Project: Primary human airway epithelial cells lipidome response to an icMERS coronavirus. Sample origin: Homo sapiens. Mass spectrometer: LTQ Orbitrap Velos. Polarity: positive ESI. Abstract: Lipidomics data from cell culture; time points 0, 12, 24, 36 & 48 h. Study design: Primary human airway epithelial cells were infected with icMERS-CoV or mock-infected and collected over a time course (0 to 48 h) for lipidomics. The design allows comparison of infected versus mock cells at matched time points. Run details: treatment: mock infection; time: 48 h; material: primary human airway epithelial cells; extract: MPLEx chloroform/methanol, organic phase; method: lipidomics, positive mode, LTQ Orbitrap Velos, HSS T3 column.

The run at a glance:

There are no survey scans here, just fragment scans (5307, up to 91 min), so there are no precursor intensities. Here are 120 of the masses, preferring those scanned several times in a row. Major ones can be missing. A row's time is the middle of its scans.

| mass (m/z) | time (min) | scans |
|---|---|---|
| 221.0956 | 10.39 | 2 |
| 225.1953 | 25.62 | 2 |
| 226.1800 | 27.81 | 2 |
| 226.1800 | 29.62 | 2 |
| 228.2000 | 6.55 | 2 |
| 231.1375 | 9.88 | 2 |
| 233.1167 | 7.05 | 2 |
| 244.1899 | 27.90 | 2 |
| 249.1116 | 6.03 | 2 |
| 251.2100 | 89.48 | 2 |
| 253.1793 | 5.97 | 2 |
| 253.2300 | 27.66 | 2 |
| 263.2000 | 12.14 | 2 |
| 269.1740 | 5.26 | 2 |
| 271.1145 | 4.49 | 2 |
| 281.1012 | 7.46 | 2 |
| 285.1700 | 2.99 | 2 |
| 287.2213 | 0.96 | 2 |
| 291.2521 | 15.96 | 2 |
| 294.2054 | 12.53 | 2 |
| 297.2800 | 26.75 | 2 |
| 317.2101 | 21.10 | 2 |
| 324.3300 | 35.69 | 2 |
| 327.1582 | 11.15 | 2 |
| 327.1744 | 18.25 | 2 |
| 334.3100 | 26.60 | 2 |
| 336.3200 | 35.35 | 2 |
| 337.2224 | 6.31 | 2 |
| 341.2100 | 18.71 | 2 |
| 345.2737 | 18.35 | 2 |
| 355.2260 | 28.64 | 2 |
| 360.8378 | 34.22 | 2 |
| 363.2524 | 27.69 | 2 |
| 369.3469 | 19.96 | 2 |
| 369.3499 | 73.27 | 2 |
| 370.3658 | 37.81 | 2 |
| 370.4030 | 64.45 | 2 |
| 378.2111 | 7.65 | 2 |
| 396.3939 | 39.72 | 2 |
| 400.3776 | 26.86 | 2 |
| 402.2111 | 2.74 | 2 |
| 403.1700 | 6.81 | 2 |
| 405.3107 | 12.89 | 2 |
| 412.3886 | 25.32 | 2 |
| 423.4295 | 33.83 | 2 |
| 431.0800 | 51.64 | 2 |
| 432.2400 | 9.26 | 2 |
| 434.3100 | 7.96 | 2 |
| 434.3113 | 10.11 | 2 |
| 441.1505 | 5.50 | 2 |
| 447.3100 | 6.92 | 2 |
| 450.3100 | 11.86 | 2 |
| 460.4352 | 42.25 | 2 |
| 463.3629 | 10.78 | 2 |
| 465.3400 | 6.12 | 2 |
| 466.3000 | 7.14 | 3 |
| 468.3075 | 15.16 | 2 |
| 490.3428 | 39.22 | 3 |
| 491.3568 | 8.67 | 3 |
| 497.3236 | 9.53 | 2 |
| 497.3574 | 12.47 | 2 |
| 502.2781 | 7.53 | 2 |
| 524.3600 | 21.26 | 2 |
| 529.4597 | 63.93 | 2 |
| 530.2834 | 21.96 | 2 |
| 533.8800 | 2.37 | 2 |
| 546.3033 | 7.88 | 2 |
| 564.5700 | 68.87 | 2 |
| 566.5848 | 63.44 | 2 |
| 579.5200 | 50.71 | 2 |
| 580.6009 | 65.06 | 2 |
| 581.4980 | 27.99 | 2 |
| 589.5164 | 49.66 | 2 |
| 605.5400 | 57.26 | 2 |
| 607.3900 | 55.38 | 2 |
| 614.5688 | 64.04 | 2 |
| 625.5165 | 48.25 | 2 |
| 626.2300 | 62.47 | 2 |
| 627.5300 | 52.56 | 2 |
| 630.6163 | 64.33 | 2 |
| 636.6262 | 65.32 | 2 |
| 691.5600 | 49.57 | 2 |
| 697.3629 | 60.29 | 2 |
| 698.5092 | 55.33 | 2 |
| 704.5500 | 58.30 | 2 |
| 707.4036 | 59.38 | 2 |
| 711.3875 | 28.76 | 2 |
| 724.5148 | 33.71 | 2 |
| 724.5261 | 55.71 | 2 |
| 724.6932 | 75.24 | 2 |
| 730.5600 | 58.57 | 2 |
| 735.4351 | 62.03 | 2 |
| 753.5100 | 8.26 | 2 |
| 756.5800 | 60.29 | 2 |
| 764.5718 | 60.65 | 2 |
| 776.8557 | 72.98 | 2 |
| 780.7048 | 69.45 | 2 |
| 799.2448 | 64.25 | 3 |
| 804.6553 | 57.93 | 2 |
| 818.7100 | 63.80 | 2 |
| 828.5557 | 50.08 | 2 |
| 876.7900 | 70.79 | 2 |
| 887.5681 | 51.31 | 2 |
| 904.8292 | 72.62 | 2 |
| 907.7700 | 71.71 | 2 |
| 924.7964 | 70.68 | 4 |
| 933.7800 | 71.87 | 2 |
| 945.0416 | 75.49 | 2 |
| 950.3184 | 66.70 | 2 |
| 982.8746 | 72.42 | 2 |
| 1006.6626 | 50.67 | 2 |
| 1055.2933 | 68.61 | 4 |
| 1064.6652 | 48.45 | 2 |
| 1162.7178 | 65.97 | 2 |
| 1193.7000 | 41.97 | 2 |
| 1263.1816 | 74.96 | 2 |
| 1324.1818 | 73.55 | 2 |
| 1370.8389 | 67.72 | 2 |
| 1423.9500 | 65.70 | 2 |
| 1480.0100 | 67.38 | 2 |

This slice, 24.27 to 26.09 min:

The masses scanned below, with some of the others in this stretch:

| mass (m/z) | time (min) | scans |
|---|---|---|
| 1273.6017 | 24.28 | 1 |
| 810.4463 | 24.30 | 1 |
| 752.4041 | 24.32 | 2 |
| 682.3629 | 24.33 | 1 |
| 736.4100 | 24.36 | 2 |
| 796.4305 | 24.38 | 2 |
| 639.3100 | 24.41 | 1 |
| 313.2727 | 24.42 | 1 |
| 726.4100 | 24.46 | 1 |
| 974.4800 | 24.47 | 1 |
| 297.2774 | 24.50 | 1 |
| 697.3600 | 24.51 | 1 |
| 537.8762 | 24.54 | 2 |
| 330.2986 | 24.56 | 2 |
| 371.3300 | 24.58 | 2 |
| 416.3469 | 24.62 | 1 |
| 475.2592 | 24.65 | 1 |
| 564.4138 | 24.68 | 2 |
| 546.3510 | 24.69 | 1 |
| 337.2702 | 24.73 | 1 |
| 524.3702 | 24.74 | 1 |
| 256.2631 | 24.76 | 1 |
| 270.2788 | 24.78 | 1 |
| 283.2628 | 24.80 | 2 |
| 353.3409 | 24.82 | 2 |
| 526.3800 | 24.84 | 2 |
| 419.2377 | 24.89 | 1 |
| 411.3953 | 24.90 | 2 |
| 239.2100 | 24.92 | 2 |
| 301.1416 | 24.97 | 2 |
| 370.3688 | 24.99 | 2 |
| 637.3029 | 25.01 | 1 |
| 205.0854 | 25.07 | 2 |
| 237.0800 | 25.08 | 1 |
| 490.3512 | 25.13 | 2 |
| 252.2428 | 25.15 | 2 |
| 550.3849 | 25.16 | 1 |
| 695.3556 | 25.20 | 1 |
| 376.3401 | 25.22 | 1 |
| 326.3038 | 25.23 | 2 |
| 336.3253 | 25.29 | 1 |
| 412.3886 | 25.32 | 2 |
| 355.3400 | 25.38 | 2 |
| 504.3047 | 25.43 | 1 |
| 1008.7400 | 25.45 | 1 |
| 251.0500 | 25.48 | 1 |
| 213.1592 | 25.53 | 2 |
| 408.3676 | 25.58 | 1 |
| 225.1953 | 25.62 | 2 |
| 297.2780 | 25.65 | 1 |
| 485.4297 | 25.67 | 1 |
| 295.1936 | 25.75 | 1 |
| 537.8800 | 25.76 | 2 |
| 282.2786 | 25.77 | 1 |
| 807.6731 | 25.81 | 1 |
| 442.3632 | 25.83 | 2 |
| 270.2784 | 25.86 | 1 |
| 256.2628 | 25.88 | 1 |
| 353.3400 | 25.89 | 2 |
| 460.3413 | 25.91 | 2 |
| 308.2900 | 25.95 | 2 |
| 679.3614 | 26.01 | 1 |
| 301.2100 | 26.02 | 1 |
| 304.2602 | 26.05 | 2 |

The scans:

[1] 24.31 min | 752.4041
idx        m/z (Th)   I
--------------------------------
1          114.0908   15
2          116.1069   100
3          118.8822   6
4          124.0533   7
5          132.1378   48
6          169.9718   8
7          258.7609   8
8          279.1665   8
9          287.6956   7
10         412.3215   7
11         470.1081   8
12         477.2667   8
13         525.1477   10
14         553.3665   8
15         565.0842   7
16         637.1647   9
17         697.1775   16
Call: Fragments with one fitting formula: 132.1378 C7H18NO+, 116.1069 C6H14NO+. Formula: undetermined. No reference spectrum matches.

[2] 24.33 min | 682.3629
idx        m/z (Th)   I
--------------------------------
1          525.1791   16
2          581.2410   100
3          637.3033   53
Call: Ranked ion formulas (unconfirmed): C31H56NO15+ 0.71. Under C31H56NO15+: fragment formulas: 637.3033 C29H49O15+, 581.2410 C25H41O15+, 525.1791 C21H33O15+. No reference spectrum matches.

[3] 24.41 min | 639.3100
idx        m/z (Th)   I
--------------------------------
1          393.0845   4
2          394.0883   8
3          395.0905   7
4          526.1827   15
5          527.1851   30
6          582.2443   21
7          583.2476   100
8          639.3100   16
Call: Neutral losses: C4H8 to 583.2476. Ranked ion formulas (unconfirmed): C34H48NaO10+ 0.10. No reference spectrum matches.

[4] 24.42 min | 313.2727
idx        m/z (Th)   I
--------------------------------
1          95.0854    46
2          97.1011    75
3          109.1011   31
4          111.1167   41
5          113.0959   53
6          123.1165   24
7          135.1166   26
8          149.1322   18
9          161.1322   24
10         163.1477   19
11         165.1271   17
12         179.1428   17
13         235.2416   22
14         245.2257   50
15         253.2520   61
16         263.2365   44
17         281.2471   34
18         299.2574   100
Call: Likely formula C19H36O3 ([M+H]+, ion C19H37O3+). Confidence 0.89.
Peak formulas, by exact mass: m/z 95.0854 C7H11+ | m/z 97.1011 C7H13+ | m/z 109.1011 C8H13+ | m/z 111.1167 C8H15+ | m/z 113.0959 C7H13O+ | m/z 123.1165 C9H15+ | m/z 135.1166 C10H15+ | m/z 149.1322 C11H17+ | m/z 161.1322 C12H17+ | m/z 163.1477 C12H19+ | m/z 165.1271 C11H17O+ | m/z 235.2416 C17H31+ | m/z 245.2257 C18H29+ | m/z 253.2520 C17H33O+ | m/z 263.2365 C18H31O+ | m/z 281.2471 C18H33O2+ | m/z 299.2574 C18H35O3+

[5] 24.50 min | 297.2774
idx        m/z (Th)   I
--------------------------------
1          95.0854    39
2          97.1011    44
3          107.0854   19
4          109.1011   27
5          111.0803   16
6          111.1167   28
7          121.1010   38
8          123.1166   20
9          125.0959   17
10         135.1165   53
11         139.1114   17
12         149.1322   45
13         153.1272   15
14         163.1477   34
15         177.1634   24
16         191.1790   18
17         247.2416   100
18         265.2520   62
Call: Likely formula C19H36O2 ([M+H]+, ion C19H37O2+). Confidence 0.83.
Peak formulas, by exact mass: m/z 95.0854 C7H11+ | m/z 97.1011 C7H13+ | m/z 107.0854 C8H11+ | m/z 109.1011 C8H13+ | m/z 111.0803 C7H11O+ | m/z 111.1167 C8H15+ | m/z 121.1010 C9H13+ | m/z 123.1166 C9H15+ | m/z 125.0959 C8H13O+ | m/z 135.1165 C10H15+ | m/z 139.1114 C9H15O+ | m/z 149.1322 C11H17+ | m/z 153.1272 C10H17O+ | m/z 163.1477 C12H19+ | m/z 247.2416 C18H31+ | m/z 265.2520 C18H33O+

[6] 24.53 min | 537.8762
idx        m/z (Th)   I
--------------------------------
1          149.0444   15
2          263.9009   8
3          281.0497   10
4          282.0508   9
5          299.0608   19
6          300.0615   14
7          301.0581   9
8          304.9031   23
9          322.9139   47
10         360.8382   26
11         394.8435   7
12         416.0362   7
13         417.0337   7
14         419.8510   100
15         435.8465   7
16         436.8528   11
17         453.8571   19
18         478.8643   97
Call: Reads as inorganic or metal-containing ion. Confidence 0.80.

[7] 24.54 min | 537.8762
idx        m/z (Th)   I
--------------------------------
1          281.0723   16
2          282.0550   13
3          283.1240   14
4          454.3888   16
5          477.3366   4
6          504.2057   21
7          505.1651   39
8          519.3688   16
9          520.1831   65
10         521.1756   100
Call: Reads as inorganic or metal-containing ion. A better scan would help confirm this. Confidence 0.78.

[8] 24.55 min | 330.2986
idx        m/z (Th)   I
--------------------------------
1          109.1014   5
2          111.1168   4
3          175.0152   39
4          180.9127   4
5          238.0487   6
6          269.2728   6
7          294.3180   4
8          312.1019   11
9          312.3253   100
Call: Ion formula probably C19H40NO3+.

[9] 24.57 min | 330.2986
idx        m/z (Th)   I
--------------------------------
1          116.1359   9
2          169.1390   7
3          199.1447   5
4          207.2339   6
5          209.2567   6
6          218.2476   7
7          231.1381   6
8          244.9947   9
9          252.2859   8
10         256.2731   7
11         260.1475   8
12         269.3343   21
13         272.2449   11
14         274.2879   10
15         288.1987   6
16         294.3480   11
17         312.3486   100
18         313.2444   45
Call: Ion formula probably C19H40NO3+. Some main peaks are unassigned, so the spectrum may be mixed.

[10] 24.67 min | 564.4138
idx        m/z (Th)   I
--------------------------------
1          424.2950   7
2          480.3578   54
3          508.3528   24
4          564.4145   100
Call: Ion formula probably C35H54N3O3+. Confidence 0.52.
Peak formulas, by exact mass: m/z 424.2950 C26H38N3O2+ | m/z 480.3578 C30H46N3O2+ | m/z 508.3528 C31H46N3O3+ | m/z 564.4145 C35H54N3O3+ precursor

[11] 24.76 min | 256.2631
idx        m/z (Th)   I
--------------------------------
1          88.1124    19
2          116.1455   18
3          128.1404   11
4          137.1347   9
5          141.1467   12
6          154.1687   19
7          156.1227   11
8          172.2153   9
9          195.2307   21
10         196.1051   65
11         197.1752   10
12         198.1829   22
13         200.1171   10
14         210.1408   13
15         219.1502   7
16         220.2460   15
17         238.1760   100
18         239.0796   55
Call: Ion formula probably C16H34NO+. A better scan would help confirm this. Some main peaks are unassigned, so the spectrum may be mixed.

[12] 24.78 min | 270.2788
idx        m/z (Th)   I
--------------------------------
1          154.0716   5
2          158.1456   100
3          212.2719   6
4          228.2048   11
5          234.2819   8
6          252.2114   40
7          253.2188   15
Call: Ion formula probably C17H36NO+. A better scan would help confirm this. Some main peaks are unassigned, so the spectrum may be mixed.

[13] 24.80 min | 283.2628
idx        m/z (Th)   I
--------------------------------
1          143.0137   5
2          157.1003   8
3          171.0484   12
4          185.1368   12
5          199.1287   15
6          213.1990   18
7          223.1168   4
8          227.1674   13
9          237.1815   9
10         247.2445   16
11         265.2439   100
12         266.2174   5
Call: Composition C18H35O2+; not identified further. A better scan would help confirm this. Some main peaks are unassigned, so the spectrum may be mixed.

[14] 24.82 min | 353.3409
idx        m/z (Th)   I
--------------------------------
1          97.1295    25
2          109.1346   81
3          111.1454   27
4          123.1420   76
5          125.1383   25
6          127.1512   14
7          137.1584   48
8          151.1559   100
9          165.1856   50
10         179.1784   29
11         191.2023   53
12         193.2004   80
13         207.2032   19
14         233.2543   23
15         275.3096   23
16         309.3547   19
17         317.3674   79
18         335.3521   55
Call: Composition C23H45O2+; not identified further. A better scan would help confirm this. Some main peaks are unassigned, so the spectrum may be mixed.

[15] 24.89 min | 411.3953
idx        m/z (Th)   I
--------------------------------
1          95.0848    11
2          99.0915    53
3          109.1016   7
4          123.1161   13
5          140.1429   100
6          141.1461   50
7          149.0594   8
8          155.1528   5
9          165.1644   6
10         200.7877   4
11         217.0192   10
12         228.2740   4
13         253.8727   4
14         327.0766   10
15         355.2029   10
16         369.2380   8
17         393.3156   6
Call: Fragments with one fitting formula: 165.1644 C12H21+, 140.1429 C9H18N+, 123.1161 C9H15+, 109.1016 C8H13+, 99.0915 C5H11N2+, 95.0848 C7H11+. Formula: undetermined. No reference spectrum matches.

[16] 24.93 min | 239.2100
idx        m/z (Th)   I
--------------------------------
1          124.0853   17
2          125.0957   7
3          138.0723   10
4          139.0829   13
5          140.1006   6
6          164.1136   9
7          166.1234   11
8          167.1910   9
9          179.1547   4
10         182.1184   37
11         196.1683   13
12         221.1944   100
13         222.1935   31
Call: Composition C14H27N2O+; not identified further. A better scan would help confirm this. Some main peaks are unassigned, so the spectrum may be mixed.

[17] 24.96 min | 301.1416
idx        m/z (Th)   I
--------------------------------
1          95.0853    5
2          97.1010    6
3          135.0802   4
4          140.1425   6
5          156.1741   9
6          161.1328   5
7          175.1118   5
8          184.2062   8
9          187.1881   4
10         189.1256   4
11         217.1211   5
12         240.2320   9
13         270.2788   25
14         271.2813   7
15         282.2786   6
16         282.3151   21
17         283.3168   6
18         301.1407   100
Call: Ion formula probably C16H22NaO4+. A better scan would help confirm this.

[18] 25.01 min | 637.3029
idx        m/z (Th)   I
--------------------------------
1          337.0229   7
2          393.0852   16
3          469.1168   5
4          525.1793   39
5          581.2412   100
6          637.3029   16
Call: Neutral losses: C4H8 to 581.2412. Ranked ion formulas (unconfirmed): C27H50NaO15+ 0.49. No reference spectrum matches.

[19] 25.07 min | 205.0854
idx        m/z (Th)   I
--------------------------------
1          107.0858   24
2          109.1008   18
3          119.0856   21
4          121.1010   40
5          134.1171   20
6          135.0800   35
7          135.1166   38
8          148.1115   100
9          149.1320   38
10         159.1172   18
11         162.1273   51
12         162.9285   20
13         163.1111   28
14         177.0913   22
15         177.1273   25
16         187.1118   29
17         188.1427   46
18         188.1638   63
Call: Ion formula probably C12H13O3+. The call may need more than this one scan.

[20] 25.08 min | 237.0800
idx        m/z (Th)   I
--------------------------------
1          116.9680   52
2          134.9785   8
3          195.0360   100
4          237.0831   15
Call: Reads as inorganic or metal-containing ion. Confidence 0.93.

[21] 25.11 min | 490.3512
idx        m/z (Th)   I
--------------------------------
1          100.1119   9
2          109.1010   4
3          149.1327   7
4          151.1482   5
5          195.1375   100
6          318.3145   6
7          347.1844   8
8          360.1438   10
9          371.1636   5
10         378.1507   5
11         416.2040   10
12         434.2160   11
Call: Ranked ion formulas (unconfirmed): C29H48NO5+ 0.65. Under C29H48NO5+: fragment formulas: 347.1844 C20H27O5+, 318.3145 C22H40N+, 195.1375 C12H19O2+, 151.1482 C11H19+, 149.1327 C11H17+, 109.1010 C8H13+, 100.1119 C6H14N+. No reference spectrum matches.

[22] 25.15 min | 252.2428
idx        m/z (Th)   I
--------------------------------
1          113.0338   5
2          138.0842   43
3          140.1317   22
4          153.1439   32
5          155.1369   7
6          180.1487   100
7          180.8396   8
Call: Likely formula C15H29N3 ([M+H]+, ion C15H30N3+). A better scan would help confirm this. Confidence 0.91.
Peak formulas, by exact mass: m/z 180.1487 C10H18N3+

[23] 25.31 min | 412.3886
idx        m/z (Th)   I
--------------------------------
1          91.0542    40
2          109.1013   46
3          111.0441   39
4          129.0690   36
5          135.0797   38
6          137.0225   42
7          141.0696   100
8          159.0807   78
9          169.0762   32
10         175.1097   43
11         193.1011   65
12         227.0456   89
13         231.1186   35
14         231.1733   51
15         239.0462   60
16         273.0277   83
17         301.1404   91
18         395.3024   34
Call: Fragments with one fitting formula: 141.0696 C11H9+, 129.0690 C10H9+, 111.0441 C6H7O2+, 109.1013 C8H13+, 91.0542 C7H7+. Commonly read as 91.0542 (benzyl or tropylium), though other structures fit. Formula: undetermined. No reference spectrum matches.

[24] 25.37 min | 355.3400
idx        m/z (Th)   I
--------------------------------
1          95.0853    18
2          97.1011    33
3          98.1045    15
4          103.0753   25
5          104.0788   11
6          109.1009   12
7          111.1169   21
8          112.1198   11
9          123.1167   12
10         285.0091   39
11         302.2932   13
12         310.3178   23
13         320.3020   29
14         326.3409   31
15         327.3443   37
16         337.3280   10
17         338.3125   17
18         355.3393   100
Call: Fragments with one fitting formula: 123.1167 C9H15+, 111.1169 C8H15+, 109.1009 C8H13+, 103.0753 C5H11O2+, 97.1011 C7H13+, 95.0853 C7H11+. Formula: undetermined. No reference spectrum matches.

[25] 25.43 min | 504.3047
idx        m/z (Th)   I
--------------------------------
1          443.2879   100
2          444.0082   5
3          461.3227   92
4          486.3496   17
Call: Composition C23H48NNaO7P+; not identified further. A better scan would help confirm this. Some main peaks are unassigned, so the spectrum may be mixed.

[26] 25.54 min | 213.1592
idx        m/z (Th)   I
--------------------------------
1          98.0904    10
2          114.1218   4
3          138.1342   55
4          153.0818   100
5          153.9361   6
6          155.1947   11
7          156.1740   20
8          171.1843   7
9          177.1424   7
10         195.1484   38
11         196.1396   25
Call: Composition C11H21N2O2+; not identified further. A better scan would help confirm this. Some main peaks are unassigned, so the spectrum may be mixed.

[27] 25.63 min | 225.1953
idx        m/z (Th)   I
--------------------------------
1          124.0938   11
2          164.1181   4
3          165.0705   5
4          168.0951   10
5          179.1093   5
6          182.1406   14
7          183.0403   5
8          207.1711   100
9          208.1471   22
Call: Composition C13H25N2O+; not identified further. A better scan would help confirm this. Some main peaks are unassigned, so the spectrum may be mixed.

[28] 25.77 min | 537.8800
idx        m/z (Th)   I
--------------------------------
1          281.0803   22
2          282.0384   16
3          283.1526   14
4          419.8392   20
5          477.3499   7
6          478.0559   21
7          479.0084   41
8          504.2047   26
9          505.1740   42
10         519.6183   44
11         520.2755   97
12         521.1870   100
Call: Reads as inorganic or metal-containing ion. A better scan would help confirm this. Confidence 0.78.

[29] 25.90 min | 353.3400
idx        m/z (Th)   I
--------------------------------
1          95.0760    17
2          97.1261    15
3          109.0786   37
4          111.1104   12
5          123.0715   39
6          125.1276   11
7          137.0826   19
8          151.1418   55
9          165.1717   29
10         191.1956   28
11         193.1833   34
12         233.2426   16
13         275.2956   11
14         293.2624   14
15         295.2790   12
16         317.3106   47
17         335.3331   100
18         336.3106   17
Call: Composition C23H45O2+; not identified further. A better scan would help confirm this. Some main peaks are unassigned, so the spectrum may be mixed.

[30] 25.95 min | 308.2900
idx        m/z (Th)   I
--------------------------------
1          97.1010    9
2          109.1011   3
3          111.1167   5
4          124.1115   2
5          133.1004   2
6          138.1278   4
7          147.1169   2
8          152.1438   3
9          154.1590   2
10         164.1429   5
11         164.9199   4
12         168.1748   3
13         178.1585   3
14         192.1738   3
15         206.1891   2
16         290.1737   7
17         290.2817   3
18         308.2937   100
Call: Fragments with one fitting formula: 97.1010 C7H13+. Formula: undetermined. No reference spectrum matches.

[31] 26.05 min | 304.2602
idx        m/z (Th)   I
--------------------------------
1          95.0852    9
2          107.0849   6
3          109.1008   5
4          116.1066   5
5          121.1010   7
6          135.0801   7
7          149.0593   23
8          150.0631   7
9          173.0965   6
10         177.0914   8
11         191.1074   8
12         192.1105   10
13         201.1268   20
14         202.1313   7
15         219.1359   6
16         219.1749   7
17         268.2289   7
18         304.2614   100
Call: Ion formula probably C18H35NNaO+. This ion alone may not settle the call.

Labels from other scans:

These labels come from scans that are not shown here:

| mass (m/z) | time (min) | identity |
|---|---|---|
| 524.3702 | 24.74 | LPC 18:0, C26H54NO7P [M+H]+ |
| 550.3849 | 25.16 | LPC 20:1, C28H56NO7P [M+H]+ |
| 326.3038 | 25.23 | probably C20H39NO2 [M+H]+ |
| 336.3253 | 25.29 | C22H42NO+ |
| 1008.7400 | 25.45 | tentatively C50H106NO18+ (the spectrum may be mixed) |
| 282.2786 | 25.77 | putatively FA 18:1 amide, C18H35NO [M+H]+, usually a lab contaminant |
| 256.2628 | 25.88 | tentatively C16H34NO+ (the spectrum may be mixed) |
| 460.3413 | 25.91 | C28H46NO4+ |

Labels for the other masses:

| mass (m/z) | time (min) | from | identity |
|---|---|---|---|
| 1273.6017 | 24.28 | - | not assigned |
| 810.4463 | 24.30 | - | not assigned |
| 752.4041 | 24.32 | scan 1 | not assigned |
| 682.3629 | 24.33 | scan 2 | not assigned |
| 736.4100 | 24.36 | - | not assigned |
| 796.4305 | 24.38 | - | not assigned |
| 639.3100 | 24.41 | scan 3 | not assigned |
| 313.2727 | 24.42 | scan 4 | probably C19H36O3 [M+H]+ |
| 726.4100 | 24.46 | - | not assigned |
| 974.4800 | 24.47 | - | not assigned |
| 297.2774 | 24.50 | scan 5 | probably C19H36O2 [M+H]+ |
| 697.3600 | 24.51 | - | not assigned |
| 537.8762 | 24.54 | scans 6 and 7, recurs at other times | probably an inorganic or metal-containing ion (perhaps background, or a peak's tail) |
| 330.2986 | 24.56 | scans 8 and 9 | tentatively C19H40NO3+ |
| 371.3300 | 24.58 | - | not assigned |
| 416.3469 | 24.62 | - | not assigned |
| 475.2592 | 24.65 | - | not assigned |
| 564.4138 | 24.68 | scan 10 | tentatively C35H54N3O3+ |
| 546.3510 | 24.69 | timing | probably [M+Na]+ of the molecule that gives 524.3702 (LPC 18:0) |
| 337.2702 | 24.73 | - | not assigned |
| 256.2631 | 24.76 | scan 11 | tentatively C16H34NO+ (the spectrum may be mixed) |
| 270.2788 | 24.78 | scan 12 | tentatively C17H36NO+ (the spectrum may be mixed) |
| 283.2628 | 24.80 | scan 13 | probably C18H35O2+ (the spectrum may be mixed) |
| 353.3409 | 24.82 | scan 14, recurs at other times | probably C23H45O2+ (the spectrum may be mixed) (perhaps background, or a peak's tail) |
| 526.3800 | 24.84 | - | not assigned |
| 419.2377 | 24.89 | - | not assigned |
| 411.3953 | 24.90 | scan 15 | not assigned |
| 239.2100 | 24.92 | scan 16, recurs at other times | probably C14H27N2O+ (the spectrum may be mixed) (perhaps background, or a peak's tail) |
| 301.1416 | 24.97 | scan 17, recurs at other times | tentatively C16H22NaO4+ (perhaps background, or a peak's tail) |
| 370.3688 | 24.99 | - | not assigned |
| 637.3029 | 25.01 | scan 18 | not assigned |
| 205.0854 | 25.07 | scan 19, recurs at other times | tentatively C12H13O3+ (perhaps background, or a peak's tail) |
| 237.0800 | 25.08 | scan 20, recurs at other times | probably an inorganic or metal-containing ion (perhaps background, or a peak's tail) |
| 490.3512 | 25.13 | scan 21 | not assigned |
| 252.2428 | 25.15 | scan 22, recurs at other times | probably C15H29N3 [M+H]+ (perhaps background, or a peak's tail) |
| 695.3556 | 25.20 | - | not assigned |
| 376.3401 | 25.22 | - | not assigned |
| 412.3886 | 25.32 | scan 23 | not assigned |
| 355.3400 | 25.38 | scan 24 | not assigned |
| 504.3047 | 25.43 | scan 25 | probably C23H48NNaO7P+ (the spectrum may be mixed) |
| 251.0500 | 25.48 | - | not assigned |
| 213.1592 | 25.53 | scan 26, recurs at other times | probably C11H21N2O2+ (the spectrum may be mixed) (perhaps background, or a peak's tail) |
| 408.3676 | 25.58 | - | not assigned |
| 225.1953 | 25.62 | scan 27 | probably C13H25N2O+ (the spectrum may be mixed) |
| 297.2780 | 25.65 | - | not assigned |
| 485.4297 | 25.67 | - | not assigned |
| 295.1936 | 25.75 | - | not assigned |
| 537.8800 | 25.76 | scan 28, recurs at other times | probably an inorganic or metal-containing ion (perhaps background, or a peak's tail) |
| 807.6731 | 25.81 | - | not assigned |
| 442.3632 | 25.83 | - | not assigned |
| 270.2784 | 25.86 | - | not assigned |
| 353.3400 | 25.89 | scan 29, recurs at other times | probably C23H45O2+ (the spectrum may be mixed) (perhaps background, or a peak's tail) |
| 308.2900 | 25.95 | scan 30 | not assigned |
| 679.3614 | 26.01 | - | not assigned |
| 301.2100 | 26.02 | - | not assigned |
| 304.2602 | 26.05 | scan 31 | tentatively C18H35NNaO+ |

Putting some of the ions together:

- At 24.74 min, 2 masses probably come from one molecule, LPC 18:0 (C26H54NO7P): 524.3702 [M+H]+ and 546.3510 [M+Na]+.